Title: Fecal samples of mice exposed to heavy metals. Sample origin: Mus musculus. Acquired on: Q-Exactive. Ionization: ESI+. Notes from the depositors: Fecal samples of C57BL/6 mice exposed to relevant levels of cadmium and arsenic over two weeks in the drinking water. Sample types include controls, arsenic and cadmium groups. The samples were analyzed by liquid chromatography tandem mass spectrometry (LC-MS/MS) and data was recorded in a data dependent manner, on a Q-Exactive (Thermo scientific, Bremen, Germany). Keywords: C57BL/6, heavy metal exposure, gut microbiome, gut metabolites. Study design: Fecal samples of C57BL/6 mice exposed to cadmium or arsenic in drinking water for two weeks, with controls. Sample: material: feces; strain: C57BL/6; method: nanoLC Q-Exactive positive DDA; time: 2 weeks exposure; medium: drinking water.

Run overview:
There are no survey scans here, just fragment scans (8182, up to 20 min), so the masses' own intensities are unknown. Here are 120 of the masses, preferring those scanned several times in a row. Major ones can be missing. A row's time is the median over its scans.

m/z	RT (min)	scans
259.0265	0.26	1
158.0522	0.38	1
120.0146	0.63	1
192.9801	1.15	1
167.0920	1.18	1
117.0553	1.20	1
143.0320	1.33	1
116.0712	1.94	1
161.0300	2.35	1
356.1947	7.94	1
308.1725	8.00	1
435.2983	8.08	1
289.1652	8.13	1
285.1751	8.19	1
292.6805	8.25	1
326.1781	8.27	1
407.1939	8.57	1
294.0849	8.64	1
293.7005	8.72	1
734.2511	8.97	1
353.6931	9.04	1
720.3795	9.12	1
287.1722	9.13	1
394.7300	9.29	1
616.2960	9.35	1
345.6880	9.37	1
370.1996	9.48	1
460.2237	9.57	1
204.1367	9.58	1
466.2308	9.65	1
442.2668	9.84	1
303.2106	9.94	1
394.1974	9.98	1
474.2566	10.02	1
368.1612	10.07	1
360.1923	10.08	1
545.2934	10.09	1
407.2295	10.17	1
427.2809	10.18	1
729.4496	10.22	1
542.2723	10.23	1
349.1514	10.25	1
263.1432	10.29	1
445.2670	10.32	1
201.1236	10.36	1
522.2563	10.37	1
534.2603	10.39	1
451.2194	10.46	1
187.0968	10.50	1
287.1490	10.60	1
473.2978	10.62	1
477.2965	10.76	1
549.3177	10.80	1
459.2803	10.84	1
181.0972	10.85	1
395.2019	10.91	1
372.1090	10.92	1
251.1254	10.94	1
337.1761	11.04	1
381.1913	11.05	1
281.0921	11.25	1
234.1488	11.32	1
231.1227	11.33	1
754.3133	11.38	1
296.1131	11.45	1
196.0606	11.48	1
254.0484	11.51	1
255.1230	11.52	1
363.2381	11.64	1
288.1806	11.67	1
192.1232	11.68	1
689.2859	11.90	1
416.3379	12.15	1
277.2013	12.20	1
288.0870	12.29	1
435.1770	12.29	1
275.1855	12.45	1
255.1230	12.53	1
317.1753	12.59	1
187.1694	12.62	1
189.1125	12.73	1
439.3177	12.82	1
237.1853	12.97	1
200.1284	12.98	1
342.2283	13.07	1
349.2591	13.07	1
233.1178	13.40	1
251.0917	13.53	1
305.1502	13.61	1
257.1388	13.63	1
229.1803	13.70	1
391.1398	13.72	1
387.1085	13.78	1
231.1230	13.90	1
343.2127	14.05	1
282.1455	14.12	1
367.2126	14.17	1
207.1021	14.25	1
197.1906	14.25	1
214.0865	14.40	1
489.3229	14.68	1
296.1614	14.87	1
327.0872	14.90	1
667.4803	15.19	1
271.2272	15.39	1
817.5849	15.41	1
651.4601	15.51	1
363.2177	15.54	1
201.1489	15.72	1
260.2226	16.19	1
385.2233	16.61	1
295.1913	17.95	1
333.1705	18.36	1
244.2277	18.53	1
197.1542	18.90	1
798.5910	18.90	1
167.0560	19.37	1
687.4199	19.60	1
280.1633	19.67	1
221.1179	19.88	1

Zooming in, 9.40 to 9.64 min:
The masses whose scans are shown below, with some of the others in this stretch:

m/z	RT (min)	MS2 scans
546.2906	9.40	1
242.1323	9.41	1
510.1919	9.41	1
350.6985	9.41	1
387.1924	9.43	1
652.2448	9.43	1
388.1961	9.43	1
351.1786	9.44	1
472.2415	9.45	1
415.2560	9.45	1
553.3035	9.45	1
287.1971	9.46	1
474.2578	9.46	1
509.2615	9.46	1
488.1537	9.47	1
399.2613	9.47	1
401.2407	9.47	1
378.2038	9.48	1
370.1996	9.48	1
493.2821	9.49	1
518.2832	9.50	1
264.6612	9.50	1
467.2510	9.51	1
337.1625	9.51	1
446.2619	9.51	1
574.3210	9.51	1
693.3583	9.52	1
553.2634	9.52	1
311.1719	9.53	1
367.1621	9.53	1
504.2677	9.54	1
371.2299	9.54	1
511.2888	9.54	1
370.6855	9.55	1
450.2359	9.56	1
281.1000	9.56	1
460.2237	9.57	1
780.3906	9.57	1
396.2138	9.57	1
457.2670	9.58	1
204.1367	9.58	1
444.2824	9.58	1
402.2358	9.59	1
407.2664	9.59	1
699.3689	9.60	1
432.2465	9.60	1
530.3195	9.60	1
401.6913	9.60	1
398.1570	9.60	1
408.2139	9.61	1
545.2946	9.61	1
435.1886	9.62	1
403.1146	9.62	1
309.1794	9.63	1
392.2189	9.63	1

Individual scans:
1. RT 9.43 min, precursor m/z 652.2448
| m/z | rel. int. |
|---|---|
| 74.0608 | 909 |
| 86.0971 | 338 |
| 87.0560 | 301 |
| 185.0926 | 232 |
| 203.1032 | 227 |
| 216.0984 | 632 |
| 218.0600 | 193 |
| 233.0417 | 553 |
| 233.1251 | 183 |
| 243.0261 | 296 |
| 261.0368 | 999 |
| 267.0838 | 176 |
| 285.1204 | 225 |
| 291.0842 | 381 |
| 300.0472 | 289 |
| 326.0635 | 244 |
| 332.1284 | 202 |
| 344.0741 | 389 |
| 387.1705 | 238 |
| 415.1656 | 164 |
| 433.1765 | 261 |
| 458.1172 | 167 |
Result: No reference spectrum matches. No formula scored well. Small ions: 87.0560 C3H7N2O+, 86.0971 C5H12N+, 74.0608 C3H8NO+.

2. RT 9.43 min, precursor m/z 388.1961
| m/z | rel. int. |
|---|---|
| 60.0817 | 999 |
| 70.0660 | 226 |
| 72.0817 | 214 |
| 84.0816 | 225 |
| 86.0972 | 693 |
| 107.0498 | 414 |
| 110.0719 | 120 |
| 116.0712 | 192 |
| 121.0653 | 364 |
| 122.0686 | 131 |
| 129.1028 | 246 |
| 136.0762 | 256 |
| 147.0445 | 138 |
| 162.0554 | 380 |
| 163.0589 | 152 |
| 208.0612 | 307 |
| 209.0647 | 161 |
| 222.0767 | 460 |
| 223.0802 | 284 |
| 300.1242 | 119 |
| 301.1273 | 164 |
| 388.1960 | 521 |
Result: Ion C21H27N2O5+, likely [M]+ of C21H27N2O5; structure open. The selected precursor is its M+1 isotope peak. (p = 0.80)

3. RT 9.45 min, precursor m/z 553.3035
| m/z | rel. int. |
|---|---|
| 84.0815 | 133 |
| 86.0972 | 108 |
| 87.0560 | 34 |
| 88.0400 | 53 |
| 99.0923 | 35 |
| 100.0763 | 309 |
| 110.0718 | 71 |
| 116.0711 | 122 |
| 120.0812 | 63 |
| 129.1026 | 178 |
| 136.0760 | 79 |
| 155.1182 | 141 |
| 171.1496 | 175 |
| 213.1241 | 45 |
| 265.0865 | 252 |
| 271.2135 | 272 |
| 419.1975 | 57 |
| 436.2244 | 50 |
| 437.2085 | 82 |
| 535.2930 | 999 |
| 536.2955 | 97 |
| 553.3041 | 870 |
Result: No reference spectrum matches. Tentative formulas, best first: C30H41N4O6+, score 0.43. Neutral losses: H2O to 535.2930. Small ions: 120.0812 C8H10N+, 116.0711 C5H10NO2+, 110.0718 C5H8N3+, 100.0763 C5H10NO+, 88.0400 C3H6NO2+, 86.0972 C5H12N+, 84.0815 C5H10N+.

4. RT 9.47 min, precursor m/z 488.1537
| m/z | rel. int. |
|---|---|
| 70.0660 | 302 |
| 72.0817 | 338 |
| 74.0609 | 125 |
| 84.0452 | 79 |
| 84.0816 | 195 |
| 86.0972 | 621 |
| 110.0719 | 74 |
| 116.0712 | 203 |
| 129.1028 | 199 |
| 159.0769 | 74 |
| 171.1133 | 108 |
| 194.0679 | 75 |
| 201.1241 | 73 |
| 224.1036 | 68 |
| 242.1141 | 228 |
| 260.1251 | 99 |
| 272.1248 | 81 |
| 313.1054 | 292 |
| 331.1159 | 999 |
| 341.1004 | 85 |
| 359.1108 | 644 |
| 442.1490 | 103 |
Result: Tentative composition C20H22N7O8+. (p = 0.59).
Peak formulas, by exact mass:
- 442.1490 C19H20N7O6+ (loss of CH2O2)
- 359.1108 C15H15N6O5+
- 242.1141 C10H16N3O4+
- 224.1036 C10H14N3O3+
- 171.1133 C8H15N2O2+
- 159.0769 C6H11N2O3+
- 129.1028 C6H13N2O+
- 116.0712 C5H10NO2+
- 110.0719 C5H8N3+
- 86.0972 C5H12N+
- 84.0816 C5H10N+
- 84.0452 C4H6NO+
- 74.0609 C3H8NO+
- 72.0817 C4H10N+
- 70.0660 C4H8N+

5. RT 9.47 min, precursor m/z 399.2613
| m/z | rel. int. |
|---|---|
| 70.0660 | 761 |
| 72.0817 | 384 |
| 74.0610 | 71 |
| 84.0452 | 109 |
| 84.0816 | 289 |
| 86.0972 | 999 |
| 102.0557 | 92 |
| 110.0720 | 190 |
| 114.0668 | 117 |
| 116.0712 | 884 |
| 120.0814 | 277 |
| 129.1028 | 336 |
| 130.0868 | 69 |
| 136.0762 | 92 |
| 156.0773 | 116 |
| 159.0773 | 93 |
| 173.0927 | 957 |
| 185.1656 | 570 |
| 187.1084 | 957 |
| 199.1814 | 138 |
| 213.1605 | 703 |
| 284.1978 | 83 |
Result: Ion C19H35N4O5+, likely [M+H]+ of C19H34N4O5; structure open. (p = 0.97). Likely class: Polypeptides.
Peak formulas, by exact mass:
- 284.1978 C14H26N3O3+
- 213.1605 C11H21N2O2+
- 199.1814 C11H23N2O+
- 187.1084 C8H15N2O3+
- 185.1656 C10H21N2O+
- 173.0927 C7H13N2O3+
- 159.0773 C6H11N2O3+
- 156.0773 C6H10N3O2+
- 136.0762 C8H10NO+
- 130.0868 C6H12NO2+
- 129.1028 C6H13N2O+
- 120.0814 C8H10N+
- 116.0712 C5H10NO2+
- 114.0668 C4H8N3O+
- 110.0720 C5H8N3+
- 102.0557 C4H8NO2+
- 86.0972 C5H12N+
- 84.0816 C5H10N+
- 84.0452 C4H6NO+
- 74.0610 C3H8NO+
- 72.0817 C4H10N+
- 70.0660 C4H8N+
Structure candidates for C19H34N4O5 [M+H]+, most likely first:
- CCC(C)C(N)C(=O)NC(C(=O)NC(C)C(=O)N1CCCC1C(=O)O)C(C)C (in silico) (6%)
- CC(C)CC(N)C(=O)NC(C(=O)NC(C)C(=O)N1CCCC1C(=O)O)C(C)C (in silico) (6%)
- something else (88%)

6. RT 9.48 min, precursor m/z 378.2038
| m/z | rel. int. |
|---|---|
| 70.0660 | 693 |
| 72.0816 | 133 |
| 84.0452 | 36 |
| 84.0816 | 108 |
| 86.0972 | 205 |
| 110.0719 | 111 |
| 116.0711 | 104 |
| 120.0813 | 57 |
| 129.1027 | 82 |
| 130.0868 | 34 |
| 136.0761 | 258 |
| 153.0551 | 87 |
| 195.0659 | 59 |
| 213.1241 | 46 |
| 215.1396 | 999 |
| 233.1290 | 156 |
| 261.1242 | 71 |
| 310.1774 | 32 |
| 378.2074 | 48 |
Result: [M+H]+ of C19H27N3O5; a weak lead is Tyr-Pro-Val, CC(C)C(NC(=O)C1CCCN1C(=O)C(N)Cc1ccc(O)cc1)C(=O)O or something close to it. (p = 0.52).
Peak formulas, by exact mass:
- 378.2074 C19H28N3O5+ (precursor)
- 261.1242 C14H17N2O3+
- 233.1290 C13H17N2O2+
- 215.1396 C10H19N2O3+
- 213.1241 C10H17N2O3+
- 195.0659 C10H11O4+
- 153.0551 C8H9O3+
- 136.0761 C8H10NO+
- 129.1027 C6H13N2O+
- 120.0813 C8H10N+
- 116.0711 C5H10NO2+
- 110.0719 C5H8N3+
- 86.0972 C5H12N+
- 84.0816 C5H10N+
- 72.0816 C4H10N+
- 70.0660 C4H8N+
Structure candidates for C19H27N3O5 [M+H]+, most likely first:
- Tyr-Pro-Val, CC(C)C(NC(=O)C1CCCN1C(=O)C(N)Cc1ccc(O)cc1)C(=O)O (36%)
- something else (64%)

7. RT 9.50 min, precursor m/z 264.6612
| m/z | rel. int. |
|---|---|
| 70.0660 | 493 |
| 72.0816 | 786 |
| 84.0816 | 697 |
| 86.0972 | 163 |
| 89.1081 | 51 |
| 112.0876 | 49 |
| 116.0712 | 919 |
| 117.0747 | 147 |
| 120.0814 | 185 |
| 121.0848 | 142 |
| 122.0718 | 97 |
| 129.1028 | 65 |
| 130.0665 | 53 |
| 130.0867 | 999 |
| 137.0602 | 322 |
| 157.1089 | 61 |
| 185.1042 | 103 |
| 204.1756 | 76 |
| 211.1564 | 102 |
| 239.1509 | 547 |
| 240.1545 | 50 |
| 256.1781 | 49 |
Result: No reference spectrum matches. No formula scored well.

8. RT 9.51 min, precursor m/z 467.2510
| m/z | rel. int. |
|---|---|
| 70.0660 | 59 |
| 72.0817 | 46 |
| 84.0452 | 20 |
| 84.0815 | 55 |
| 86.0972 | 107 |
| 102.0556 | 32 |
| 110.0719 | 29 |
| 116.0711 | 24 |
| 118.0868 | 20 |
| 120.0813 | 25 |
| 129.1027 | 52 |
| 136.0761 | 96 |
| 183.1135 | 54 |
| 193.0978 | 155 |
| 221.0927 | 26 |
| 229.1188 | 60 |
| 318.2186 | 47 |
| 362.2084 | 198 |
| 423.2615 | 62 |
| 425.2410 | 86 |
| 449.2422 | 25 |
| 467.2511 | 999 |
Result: Tentative composition C20H36N4NaO7+. This ion alone may not settle the call. (p = 0.53).
Peak formulas, by exact mass:
- 467.2511 C20H36N4NaO7+ (precursor)
- 423.2615 C19H36N4NaO5+ (loss of CO2)
- 318.2186 C18H28N3O2+
- 229.1188 C10H17N2O4+
- 221.0927 C11H13N2O3+
- 193.0978 C10H13N2O2+
- 183.1135 C9H15N2O2+
- 136.0761 C8H10NO+
- 129.1027 C6H13N2O+
- 120.0813 C8H10N+
- 118.0868 C5H12NO2+
- 116.0711 C5H10NO2+
- 110.0719 C5H8N3+
- 102.0556 C4H8NO2+
- 86.0972 C5H12N+
- 84.0815 C5H10N+
- 84.0452 C4H6NO+
- 72.0817 C4H10N+
- 70.0660 C4H8N+

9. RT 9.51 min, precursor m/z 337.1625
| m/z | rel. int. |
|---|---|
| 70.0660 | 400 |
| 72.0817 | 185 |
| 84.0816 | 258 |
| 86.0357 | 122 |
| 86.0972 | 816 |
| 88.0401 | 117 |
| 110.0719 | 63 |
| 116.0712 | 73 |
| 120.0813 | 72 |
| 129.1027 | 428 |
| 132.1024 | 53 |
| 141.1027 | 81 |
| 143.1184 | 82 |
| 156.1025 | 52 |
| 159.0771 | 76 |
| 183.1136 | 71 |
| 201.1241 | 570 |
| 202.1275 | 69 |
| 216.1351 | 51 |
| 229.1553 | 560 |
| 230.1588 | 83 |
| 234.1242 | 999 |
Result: Tentative composition C14H21N6O4+. This ion alone may not settle the call. (p = 0.59).
Peak formulas, by exact mass:
- 234.1242 C12H16N3O2+
- 216.1351 C9H18N3O3+
- 201.1241 C9H17N2O3+
- 183.1136 C9H15N2O2+
- 159.0771 C6H11N2O3+
- 156.1025 C8H14NO2+
- 143.1184 C7H15N2O+
- 141.1027 C7H13N2O+
- 132.1024 C6H14NO2+
- 129.1027 C6H13N2O+
- 120.0813 C8H10N+
- 116.0712 C5H10NO2+
- 110.0719 C5H8N3+
- 88.0401 C3H6NO2+
- 86.0972 C5H12N+
- 84.0816 C5H10N+
- 72.0817 C4H10N+
- 70.0660 C4H8N+

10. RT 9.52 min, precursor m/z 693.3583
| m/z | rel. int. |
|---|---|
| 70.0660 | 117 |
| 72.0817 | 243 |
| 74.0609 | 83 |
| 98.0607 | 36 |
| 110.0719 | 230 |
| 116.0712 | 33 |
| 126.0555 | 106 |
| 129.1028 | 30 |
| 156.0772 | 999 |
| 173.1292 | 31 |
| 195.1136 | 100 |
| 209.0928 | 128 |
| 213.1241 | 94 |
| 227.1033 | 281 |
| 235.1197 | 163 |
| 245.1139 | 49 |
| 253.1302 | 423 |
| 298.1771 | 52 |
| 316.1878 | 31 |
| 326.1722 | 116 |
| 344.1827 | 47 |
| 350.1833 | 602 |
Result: Tentative composition C31H49N8O10+. (p = 0.82).
Peak formulas, by exact mass:
- 344.1827 C15H26N3O6+
- 326.1722 C15H24N3O5+
- 298.1771 C14H24N3O4+
- 245.1139 C10H17N2O5+
- 227.1033 C10H15N2O4+
- 213.1241 C10H17N2O3+
- 209.0928 C10H13N2O3+
- 195.1136 C10H15N2O2+
- 156.0772 C6H10N3O2+
- 126.0555 C6H8NO2+
- 110.0719 C5H8N3+
- 74.0609 C3H8NO+
- 72.0817 C4H10N+
- 70.0660 C4H8N+

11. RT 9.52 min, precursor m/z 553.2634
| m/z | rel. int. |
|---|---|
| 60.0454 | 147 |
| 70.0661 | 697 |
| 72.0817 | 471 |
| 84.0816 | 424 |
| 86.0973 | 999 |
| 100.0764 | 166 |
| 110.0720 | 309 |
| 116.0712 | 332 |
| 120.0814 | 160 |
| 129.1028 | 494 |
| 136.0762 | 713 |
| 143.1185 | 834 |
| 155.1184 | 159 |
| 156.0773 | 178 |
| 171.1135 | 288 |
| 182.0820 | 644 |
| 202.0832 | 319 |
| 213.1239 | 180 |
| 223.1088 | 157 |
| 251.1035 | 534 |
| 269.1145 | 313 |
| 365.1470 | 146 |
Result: Tentative composition C22H38N6NaO9+. This ion alone may not settle the call. (p = 0.56).
Peak formulas, by exact mass:
- 365.1470 C16H21N4O6+
- 223.1088 C11H15N2O3+
- 213.1239 C10H17N2O3+
- 202.0832 C7H12N3O4+
- 182.0820 C9H12NO3+
- 171.1135 C8H15N2O2+
- 156.0773 C6H10N3O2+
- 155.1184 C8H15N2O+
- 143.1185 C7H15N2O+
- 136.0762 C8H10NO+
- 129.1028 C6H13N2O+
- 120.0814 C8H10N+
- 116.0712 C5H10NO2+
- 110.0720 C5H8N3+
- 100.0764 C5H10NO+
- 86.0973 C5H12N+
- 84.0816 C5H10N+
- 72.0817 C4H10N+
- 70.0661 C4H8N+
- 60.0454 C2H6NO+

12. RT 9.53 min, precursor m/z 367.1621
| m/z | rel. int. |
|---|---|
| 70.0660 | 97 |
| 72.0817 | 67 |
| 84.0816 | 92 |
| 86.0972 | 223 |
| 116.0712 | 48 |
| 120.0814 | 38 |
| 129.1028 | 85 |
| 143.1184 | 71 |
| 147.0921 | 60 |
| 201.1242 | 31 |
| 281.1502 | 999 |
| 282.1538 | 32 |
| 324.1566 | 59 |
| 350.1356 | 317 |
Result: Tentative composition C16H23N4O6+. (p = 0.81).
Peak formulas, by exact mass:
- 350.1356 C16H20N3O6+ (loss of NH3)
- 324.1566 C15H22N3O5+ (loss of HNCO)
- 281.1502 C14H21N2O4+ (loss of C2H2N2O2)
- 147.0921 C9H11N2+
- 143.1184 C7H15N2O+
- 129.1028 C6H13N2O+
- 116.0712 C5H10NO2+
- 86.0972 C5H12N+
- 84.0816 C5H10N+
- 72.0817 C4H10N+
- 70.0660 C4H8N+

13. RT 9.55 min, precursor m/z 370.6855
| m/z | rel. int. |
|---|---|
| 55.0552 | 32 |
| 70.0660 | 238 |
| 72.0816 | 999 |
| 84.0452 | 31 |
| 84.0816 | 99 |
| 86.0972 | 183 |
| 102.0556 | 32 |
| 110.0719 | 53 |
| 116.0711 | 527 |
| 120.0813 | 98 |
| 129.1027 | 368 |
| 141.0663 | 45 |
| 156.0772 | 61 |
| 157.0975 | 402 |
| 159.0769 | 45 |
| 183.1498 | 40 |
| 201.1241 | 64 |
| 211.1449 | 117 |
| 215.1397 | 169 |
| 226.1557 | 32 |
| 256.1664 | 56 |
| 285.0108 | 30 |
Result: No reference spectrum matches. No formula scored well. Small ions: 156.0772 C6H10N3O2+, 120.0813 C8H10N+, 116.0711 C5H10NO2+, 110.0719 C5H8N3+, 86.0972 C5H12N+, 84.0816 C5H10N+, 72.0816 C4H10N+, 70.0660 C4H8N+. Often a marker: 86.0972 (leucine or isoleucine immonium), 70.0660 (proline immonium); isomers are possible.

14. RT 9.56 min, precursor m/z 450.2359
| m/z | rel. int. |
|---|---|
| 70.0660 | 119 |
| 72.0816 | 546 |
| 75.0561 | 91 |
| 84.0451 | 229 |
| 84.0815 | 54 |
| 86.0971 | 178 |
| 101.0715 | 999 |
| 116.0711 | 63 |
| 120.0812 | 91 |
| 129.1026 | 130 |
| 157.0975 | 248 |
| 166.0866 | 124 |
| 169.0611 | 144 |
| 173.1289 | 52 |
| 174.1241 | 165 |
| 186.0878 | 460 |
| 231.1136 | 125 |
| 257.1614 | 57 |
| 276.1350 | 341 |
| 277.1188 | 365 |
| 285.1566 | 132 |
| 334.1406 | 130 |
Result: Ion C21H32N5O6+, likely [M+H]+ of C21H31N5O6; structure open. (p = 0.99). Likely class: Polypeptides.
Peak formulas, by exact mass:
- 334.1406 C16H20N3O5+
- 285.1566 C12H21N4O4+
- 276.1350 C14H18N3O3+
- 257.1614 C11H21N4O3+
- 231.1136 C13H15N2O2+
- 186.0878 C7H12N3O3+
- 174.1241 C7H16N3O2+
- 173.1289 C8H17N2O2+
- 169.0611 C7H9N2O3+
- 166.0866 C9H12NO2+
- 157.0975 C7H13N2O2+
- 129.1026 C6H13N2O+
- 120.0812 C8H10N+
- 116.0711 C5H10NO2+
- 101.0715 C4H9N2O+
- 86.0971 C5H12N+
- 84.0815 C5H10N+
- 84.0451 C4H6NO+
- 75.0561 C2H7N2O+
- 72.0816 C4H10N+
- 70.0660 C4H8N+
Structure candidates for C21H31N5O6 [M+H]+, most likely first:
- CC(C)C(N)C(=O)NCC(=O)NC(CCC(N)=O)C(=O)NC(Cc1ccccc1)C(=O)O (in silico) (22%)
- something else (78%)

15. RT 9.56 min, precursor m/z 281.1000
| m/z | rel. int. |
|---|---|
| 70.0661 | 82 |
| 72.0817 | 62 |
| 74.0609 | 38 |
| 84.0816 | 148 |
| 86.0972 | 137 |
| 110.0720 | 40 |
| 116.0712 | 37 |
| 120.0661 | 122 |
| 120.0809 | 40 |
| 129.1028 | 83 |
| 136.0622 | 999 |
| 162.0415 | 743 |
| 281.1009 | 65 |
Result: [M+H]+ of C10H12N6O4; best candidate, uncertain: 3-hydroxy-2-(7H-purin-6-ylcarbamoylamino)butanoic acid, CC(O)C(NC(=O)Nc1ncnc2nc[nH]c12)C(=O)O. (p = 0.63).
Peak formulas, by exact mass:
- 281.1009 C10H13N6O4+ (precursor)
- 162.0415 C6H4N5O+
- 136.0622 C5H6N5+
- 120.0661 C4H10NO3+
- 110.0720 C5H8N3+
- 84.0816 C5H10N+
- 72.0817 C4H10N+
- 70.0661 C4H8N+
Structure candidates for C10H12N6O4 [M+H]+, most likely first:
- 3-hydroxy-2-(7H-purin-6-ylcarbamoylamino)butanoic acid, CC(O)C(NC(=O)Nc1ncnc2nc[nH]c12)C(=O)O (63%)
- something else (37%)

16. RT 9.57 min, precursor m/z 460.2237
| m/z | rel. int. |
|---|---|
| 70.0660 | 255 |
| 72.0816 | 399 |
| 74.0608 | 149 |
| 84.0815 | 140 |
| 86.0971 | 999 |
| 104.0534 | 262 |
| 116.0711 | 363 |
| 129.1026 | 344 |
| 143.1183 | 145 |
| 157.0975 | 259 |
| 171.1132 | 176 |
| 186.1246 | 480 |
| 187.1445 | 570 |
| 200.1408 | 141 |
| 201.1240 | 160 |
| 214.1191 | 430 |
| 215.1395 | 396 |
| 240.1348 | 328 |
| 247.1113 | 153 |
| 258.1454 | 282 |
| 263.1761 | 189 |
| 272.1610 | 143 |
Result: Ion C19H34N5O6S+, likely [M+H]+ of C19H33N5O6S; structure open. A better scan would help confirm this. (p = 0.89).
Peak formulas, by exact mass:
- 263.1761 C15H23N2O2+
- 240.1348 C11H18N3O3+
- 215.1395 C10H19N2O3+
- 214.1191 C9H16N3O3+
- 201.1240 C9H17N2O3+
- 200.1408 C9H18N3O2+
- 187.1445 C9H19N2O2+
- 186.1246 C8H16N3O2+
- 171.1132 C8H15N2O2+
- 157.0975 C7H13N2O2+
- 143.1183 C7H15N2O+
- 129.1026 C6H13N2O+
- 116.0711 C5H10NO2+
- 104.0534 C4H10NS+
- 86.0971 C5H12N+
- 84.0815 C5H10N+
- 74.0608 C3H8NO+
- 72.0816 C4H10N+
- 70.0660 C4H8N+

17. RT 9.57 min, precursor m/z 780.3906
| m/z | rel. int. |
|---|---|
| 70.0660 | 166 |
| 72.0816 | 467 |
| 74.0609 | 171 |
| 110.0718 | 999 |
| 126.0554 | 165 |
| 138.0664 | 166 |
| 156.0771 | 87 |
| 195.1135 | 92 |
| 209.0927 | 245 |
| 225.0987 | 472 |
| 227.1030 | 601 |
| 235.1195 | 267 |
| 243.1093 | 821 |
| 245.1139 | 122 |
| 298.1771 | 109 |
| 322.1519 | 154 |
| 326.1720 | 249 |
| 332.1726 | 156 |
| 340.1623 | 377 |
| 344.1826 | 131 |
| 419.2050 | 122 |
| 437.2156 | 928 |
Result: Tentative composition C34H54N9O12+. (p = 0.69).
Peak formulas, by exact mass:
- 344.1826 C15H26N3O6+
- 326.1720 C15H24N3O5+
- 298.1771 C14H24N3O4+
- 227.1030 C10H15N2O4+
- 209.0927 C10H13N2O3+
- 195.1135 C10H15N2O2+
- 156.0771 C6H10N3O2+
- 138.0664 C6H8N3O+
- 126.0554 C6H8NO2+
- 110.0718 C5H8N3+
- 74.0609 C3H8NO+
- 72.0816 C4H10N+
- 70.0660 C4H8N+
Structure candidates for C34H53N9O12 [M+H]+, most likely first:
- CC(=O)NC(C(=O)NC(C(=O)NC(C(=O)N1CCCC1C(=O)N1CCCC1C(=O)NC(Cc1cnc[nH]1)C(=O)NC(CO)C(=O)O)C(C)C)C(C)O)C(C)O (in silico) (16%)
- something else (84%)

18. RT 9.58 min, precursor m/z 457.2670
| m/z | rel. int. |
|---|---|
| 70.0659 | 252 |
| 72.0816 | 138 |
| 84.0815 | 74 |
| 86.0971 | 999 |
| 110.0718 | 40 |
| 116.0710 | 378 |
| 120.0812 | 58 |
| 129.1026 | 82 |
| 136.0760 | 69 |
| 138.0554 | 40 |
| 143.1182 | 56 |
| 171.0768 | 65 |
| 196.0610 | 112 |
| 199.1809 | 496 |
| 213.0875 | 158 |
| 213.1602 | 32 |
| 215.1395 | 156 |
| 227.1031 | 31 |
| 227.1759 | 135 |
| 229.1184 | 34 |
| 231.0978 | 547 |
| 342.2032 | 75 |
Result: Ion C21H37N4O7+, likely [M+H]+ of C21H36N4O7; structure open. (p = 0.98).
Peak formulas, by exact mass:
- 342.2032 C16H28N3O5+
- 231.0978 C9H15N2O5+
- 227.1759 C12H23N2O2+
- 215.1395 C10H19N2O3+
- 213.0875 C9H13N2O4+
- 199.1809 C11H23N2O+
- 196.0610 C9H10NO4+
- 171.0768 C7H11N2O3+
- 143.1182 C7H15N2O+
- 136.0760 C8H10NO+
- 129.1026 C6H13N2O+
- 120.0812 C8H10N+
- 116.0710 C5H10NO2+
- 110.0718 C5H8N3+
- 86.0971 C5H12N+
- 84.0815 C5H10N+
- 72.0816 C4H10N+
- 70.0659 C4H8N+

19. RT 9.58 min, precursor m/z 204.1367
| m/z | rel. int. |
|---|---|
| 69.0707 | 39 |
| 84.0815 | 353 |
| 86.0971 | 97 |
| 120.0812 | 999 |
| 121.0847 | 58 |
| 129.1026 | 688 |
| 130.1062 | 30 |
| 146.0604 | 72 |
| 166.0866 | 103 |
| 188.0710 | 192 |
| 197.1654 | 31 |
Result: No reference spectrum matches. No formula scored well. Small ions: 86.0971 C5H12N+, 84.0815 C5H10N+. Often a marker: 84.0815 (lysine or pipecolate immonium); isomers are possible.

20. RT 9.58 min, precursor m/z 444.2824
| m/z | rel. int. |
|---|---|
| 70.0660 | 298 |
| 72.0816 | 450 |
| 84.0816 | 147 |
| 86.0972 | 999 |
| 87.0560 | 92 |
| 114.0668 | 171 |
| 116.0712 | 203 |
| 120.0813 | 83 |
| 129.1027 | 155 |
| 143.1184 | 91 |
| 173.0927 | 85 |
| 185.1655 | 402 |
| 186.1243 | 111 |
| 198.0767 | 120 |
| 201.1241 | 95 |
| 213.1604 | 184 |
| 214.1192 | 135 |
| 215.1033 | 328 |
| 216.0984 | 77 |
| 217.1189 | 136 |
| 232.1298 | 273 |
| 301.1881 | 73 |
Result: Ion C20H38N5O6+, likely [M+H]+ of C20H37N5O6; structure open. (p = 0.99). Likely class: Polypeptides.
Peak formulas, by exact mass:
- 301.1881 C13H25N4O4+
- 232.1298 C9H18N3O4+
- 217.1189 C9H17N2O4+
- 216.0984 C8H14N3O4+
- 215.1033 C9H15N2O4+
- 214.1192 C9H16N3O3+
- 213.1604 C11H21N2O2+
- 201.1241 C9H17N2O3+
- 198.0767 C9H12NO4+
- 186.1243 C8H16N3O2+
- 185.1655 C10H21N2O+
- 173.0927 C7H13N2O3+
- 143.1184 C7H15N2O+
- 129.1027 C6H13N2O+
- 120.0813 C8H10N+
- 116.0712 C5H10NO2+
- 114.0668 C4H8N3O+
- 87.0560 C3H7N2O+
- 86.0972 C5H12N+
- 84.0816 C5H10N+
- 72.0816 C4H10N+
- 70.0660 C4H8N+

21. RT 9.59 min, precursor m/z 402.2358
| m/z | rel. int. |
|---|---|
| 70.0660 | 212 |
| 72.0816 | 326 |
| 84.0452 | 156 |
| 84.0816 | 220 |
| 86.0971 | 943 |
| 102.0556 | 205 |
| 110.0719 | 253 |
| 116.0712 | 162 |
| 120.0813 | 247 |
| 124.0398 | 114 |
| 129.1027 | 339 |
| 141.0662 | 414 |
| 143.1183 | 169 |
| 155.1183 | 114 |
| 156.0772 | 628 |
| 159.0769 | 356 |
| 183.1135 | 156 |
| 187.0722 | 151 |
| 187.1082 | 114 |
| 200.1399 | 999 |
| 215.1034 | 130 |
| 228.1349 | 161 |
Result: Ion C17H32N5O6+, likely [M+H]+ of C17H31N5O6; structure open. (p = 0.87). Likely class: Polypeptides.
Peak formulas, by exact mass:
- 228.1349 C10H18N3O3+
- 215.1034 C9H15N2O4+
- 200.1399 C9H18N3O2+
- 187.1082 C8H15N2O3+
- 187.0722 C7H11N2O4+
- 183.1135 C9H15N2O2+
- 159.0769 C6H11N2O3+
- 156.0772 C6H10N3O2+
- 155.1183 C8H15N2O+
- 143.1183 C7H15N2O+
- 141.0662 C6H9N2O2+
- 129.1027 C6H13N2O+
- 124.0398 C6H6NO2+
- 120.0813 C8H10N+
- 116.0712 C5H10NO2+
- 110.0719 C5H8N3+
- 102.0556 C4H8NO2+
- 86.0971 C5H12N+
- 84.0816 C5H10N+
- 84.0452 C4H6NO+
- 72.0816 C4H10N+
- 70.0660 C4H8N+

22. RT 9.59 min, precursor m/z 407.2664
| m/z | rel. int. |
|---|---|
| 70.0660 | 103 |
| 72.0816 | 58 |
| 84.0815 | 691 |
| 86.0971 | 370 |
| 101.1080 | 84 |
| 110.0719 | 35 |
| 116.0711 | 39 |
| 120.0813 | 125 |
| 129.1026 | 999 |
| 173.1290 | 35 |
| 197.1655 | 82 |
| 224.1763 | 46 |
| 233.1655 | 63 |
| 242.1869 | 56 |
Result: Ion C21H35N4O4+, likely [M+H]+ of C21H34N4O4; structure open. (p = 0.99). Likely class: Polypeptides.
Peak formulas, by exact mass:
- 242.1869 C12H24N3O2+
- 233.1655 C14H21N2O+
- 224.1763 C12H22N3O+
- 197.1655 C11H21N2O+
- 129.1026 C6H13N2O+
- 120.0813 C8H10N+
- 101.1080 C5H13N2+
- 86.0971 C5H12N+
- 84.0815 C5H10N+
- 72.0816 C4H10N+
- 70.0660 C4H8N+
Structure candidates for C21H34N4O4 [M+H]+, most likely first:
- Lys-Leu-Phe, CC(C)CC(NC(=O)C(N)CCCCN)C(=O)NC(Cc1ccccc1)C(=O)O (17%)
- Lys-Ile-Phe, CCC(C)C(NC(=O)C(N)CCCCN)C(=O)NC(Cc1ccccc1)C(=O)O (12%)
- Leu-Lys-Phe, CC(C)CC(N)C(=O)NC(CCCCN)C(=O)NC(Cc1ccccc1)C(=O)O (5%)
- something else (66%)

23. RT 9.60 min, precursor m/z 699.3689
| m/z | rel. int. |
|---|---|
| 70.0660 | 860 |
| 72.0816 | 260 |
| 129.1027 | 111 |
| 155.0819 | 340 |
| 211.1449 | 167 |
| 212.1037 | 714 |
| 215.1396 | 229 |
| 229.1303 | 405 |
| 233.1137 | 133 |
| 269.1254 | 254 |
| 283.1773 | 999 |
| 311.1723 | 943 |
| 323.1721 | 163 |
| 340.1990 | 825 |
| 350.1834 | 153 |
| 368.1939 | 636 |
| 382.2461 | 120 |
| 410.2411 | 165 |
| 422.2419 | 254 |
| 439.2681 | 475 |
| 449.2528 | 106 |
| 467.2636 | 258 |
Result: Ion C30H51N8O11+, likely [M+H]+ of C30H50N8O11; structure open. (p = 0.94).
Peak formulas, by exact mass:
- 233.1137 C9H17N2O5+
- 229.1303 C9H17N4O3+
- 215.1396 C10H19N2O3+
- 212.1037 C9H14N3O3+
- 211.1449 C11H19N2O2+
- 155.0819 C7H11N2O2+
- 129.1027 C6H13N2O+
- 72.0816 C4H10N+
- 70.0660 C4H8N+

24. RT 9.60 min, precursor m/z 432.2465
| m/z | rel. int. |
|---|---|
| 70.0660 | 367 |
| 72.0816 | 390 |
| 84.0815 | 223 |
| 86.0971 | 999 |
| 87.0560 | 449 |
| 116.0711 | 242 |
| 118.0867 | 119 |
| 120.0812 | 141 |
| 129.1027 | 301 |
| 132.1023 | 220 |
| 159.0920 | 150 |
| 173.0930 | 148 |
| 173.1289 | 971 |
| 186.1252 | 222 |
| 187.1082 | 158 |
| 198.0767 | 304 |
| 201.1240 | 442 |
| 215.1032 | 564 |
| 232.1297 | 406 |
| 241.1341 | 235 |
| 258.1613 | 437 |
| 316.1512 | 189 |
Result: Ion C18H34N5O7+, likely [M+H]+ of C18H33N5O7; structure open. (p = 0.94).
Peak formulas, by exact mass:
- 316.1512 C13H22N3O6+
- 258.1613 C15H20N3O+
- 241.1341 C15H17N2O+
- 232.1297 C9H18N3O4+
- 215.1032 C9H15N2O4+
- 201.1240 C9H17N2O3+
- 198.0767 C9H12NO4+
- 187.1082 C8H15N2O3+
- 186.1252 C8H16N3O2+
- 173.1289 C8H17N2O2+
- 173.0930 C7H13N2O3+
- 159.0920 C10H11N2+
- 132.1023 C6H14NO2+
- 129.1027 C6H13N2O+
- 120.0812 C8H10N+
- 118.0867 C5H12NO2+
- 116.0711 C5H10NO2+
- 87.0560 C3H7N2O+
- 86.0971 C5H12N+
- 84.0815 C5H10N+
- 72.0816 C4H10N+
- 70.0660 C4H8N+
Structure candidates for C18H33N5O7 [M+H]+, most likely first:
- CC(C)CC(NC(=O)C(N)CO)C(=O)NC(CC(N)=O)C(=O)NC(C(=O)O)C(C)C (in silico) (9%)
- CCC(C)C(NC(=O)C(N)CO)C(=O)NC(CC(N)=O)C(=O)NC(C(=O)O)C(C)C (in silico) (3%)
- something else (88%)

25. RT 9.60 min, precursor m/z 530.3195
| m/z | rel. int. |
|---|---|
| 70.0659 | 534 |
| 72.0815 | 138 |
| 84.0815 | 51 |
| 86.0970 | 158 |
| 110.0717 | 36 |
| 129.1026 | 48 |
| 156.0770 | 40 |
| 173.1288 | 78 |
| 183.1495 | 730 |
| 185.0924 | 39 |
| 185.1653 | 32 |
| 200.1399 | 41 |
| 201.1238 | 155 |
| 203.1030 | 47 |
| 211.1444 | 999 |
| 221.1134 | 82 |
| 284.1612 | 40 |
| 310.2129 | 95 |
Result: Ion C24H44N5O8+, likely [M+H]+ of C24H43N5O8; structure open. (p = 0.99). Likely class: Polypeptides.
Peak formulas, by exact mass:
- 310.2129 C16H28N3O3+
- 211.1444 C11H19N2O2+
- 203.1030 C8H15N2O4+
- 201.1238 C9H17N2O3+
- 200.1399 C9H18N3O2+
- 183.1495 C10H19N2O+
- 173.1288 C8H17N2O2+
- 156.0770 C6H10N3O2+
- 129.1026 C6H13N2O+
- 86.0970 C5H12N+
- 84.0815 C5H10N+
- 72.0815 C4H10N+
- 70.0659 C4H8N+

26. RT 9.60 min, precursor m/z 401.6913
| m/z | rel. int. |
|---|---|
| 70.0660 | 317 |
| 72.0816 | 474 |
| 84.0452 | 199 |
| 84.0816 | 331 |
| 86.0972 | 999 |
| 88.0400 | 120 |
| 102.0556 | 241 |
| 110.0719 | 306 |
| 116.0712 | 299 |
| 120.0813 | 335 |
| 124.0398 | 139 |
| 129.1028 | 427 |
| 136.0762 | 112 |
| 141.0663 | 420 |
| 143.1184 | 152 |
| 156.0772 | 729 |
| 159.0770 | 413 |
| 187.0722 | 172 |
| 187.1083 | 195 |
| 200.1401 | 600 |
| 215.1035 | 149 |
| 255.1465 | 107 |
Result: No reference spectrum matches. No formula scored well. Small ions: 159.0770 C6H11N2O3+, 156.0772 C6H10N3O2+, 141.0663 C6H9N2O2+, 129.1028 C6H13N2O+, 124.0398 C6H6NO2+, 120.0813 C8H10N+, 116.0712 C5H10NO2+, 110.0719 C5H8N3+, 102.0556 C4H8NO2+, 88.0400 C3H6NO2+, 86.0972 C5H12N+, 84.0816 C5H10N+, 84.0452 C4H6NO+, 72.0816 C4H10N+, 70.0660 C4H8N+. Often a marker: 120.0813 (phenylalanine immonium), 110.0719 (histidine immonium), 86.0972 (leucine or isoleucine immonium); isomers are possible.

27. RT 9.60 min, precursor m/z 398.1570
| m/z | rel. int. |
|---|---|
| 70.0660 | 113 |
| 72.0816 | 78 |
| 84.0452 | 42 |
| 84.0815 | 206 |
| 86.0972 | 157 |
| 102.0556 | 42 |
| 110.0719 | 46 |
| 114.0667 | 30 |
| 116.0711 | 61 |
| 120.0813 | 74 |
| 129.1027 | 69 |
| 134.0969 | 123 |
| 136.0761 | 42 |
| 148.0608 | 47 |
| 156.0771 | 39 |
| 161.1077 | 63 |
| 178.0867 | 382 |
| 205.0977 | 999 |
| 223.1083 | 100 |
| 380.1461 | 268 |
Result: Tentative composition C17H24N3O8+. (p = 0.63).
Peak formulas, by exact mass:
- 380.1461 C17H22N3O7+ (loss of H2O)
- 223.1083 C11H15N2O3+
- 205.0977 C11H13N2O2+
- 178.0867 C10H12NO2+
- 161.1077 C10H13N2+
- 148.0608 C5H10NO4+
- 136.0761 C8H10NO+
- 134.0969 C9H12N+
- 129.1027 C6H13N2O+
- 120.0813 C8H10N+
- 116.0711 C5H10NO2+
- 110.0719 C5H8N3+
- 102.0556 C4H8NO2+
- 86.0972 C5H12N+
- 84.0815 C5H10N+
- 84.0452 C4H6NO+
- 72.0816 C4H10N+
- 70.0660 C4H8N+

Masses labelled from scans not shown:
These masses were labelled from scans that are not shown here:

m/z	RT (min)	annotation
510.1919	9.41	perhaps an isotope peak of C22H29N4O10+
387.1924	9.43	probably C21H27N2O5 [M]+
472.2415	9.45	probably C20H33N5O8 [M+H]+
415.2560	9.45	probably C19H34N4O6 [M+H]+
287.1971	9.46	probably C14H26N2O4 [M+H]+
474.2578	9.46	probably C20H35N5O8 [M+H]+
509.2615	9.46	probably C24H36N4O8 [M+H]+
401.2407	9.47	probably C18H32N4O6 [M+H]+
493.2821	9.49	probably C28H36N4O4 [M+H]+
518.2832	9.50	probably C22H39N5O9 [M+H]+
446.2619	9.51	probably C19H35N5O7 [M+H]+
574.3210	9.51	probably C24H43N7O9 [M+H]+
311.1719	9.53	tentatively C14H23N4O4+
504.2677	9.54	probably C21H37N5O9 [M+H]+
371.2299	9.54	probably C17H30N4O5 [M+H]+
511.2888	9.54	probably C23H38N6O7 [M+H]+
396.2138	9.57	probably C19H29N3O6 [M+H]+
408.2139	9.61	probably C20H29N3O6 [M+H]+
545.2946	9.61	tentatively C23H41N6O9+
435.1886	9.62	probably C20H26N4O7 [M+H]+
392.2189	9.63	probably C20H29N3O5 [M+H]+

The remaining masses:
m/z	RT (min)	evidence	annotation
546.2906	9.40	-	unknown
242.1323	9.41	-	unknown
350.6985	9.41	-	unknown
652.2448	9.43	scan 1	unknown
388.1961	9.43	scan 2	perhaps an isotope peak of C21H27N2O5+
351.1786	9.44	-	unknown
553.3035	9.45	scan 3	unknown
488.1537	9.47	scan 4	tentatively C20H22N7O8+
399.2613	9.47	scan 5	probably C19H34N4O5 [M+H]+
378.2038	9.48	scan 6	tentatively Tyr-Pro-Val or an isomer, C19H27N3O5 [M+H]+
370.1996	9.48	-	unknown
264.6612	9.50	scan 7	unknown
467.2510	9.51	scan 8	tentatively C20H36N4NaO7+
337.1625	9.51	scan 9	tentatively C14H21N6O4+
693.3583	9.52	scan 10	tentatively C31H49N8O10+
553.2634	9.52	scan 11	tentatively C22H38N6NaO9+
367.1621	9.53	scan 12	tentatively C16H23N4O6+
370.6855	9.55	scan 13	unknown
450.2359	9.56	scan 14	probably C21H31N5O6 [M+H]+
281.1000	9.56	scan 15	tentatively 3-hydroxy-2-(7H-purin-6-ylcarbamoylamino)butanoic acid, C10H12N6O4 [M+H]+
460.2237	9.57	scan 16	probably C19H33N5O6S [M+H]+
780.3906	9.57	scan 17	tentatively C34H54N9O12+
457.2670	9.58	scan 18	probably C21H36N4O7 [M+H]+
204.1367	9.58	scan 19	unknown
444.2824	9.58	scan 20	probably C20H37N5O6 [M+H]+
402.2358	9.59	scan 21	probably C17H31N5O6 [M+H]+
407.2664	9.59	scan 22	probably C21H34N4O4 [M+H]+
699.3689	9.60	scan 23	probably C30H50N8O11 [M+H]+
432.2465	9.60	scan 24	probably C18H33N5O7 [M+H]+
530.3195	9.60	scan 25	probably C24H43N5O8 [M+H]+
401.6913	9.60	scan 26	unknown
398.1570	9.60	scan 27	tentatively C17H24N3O8+
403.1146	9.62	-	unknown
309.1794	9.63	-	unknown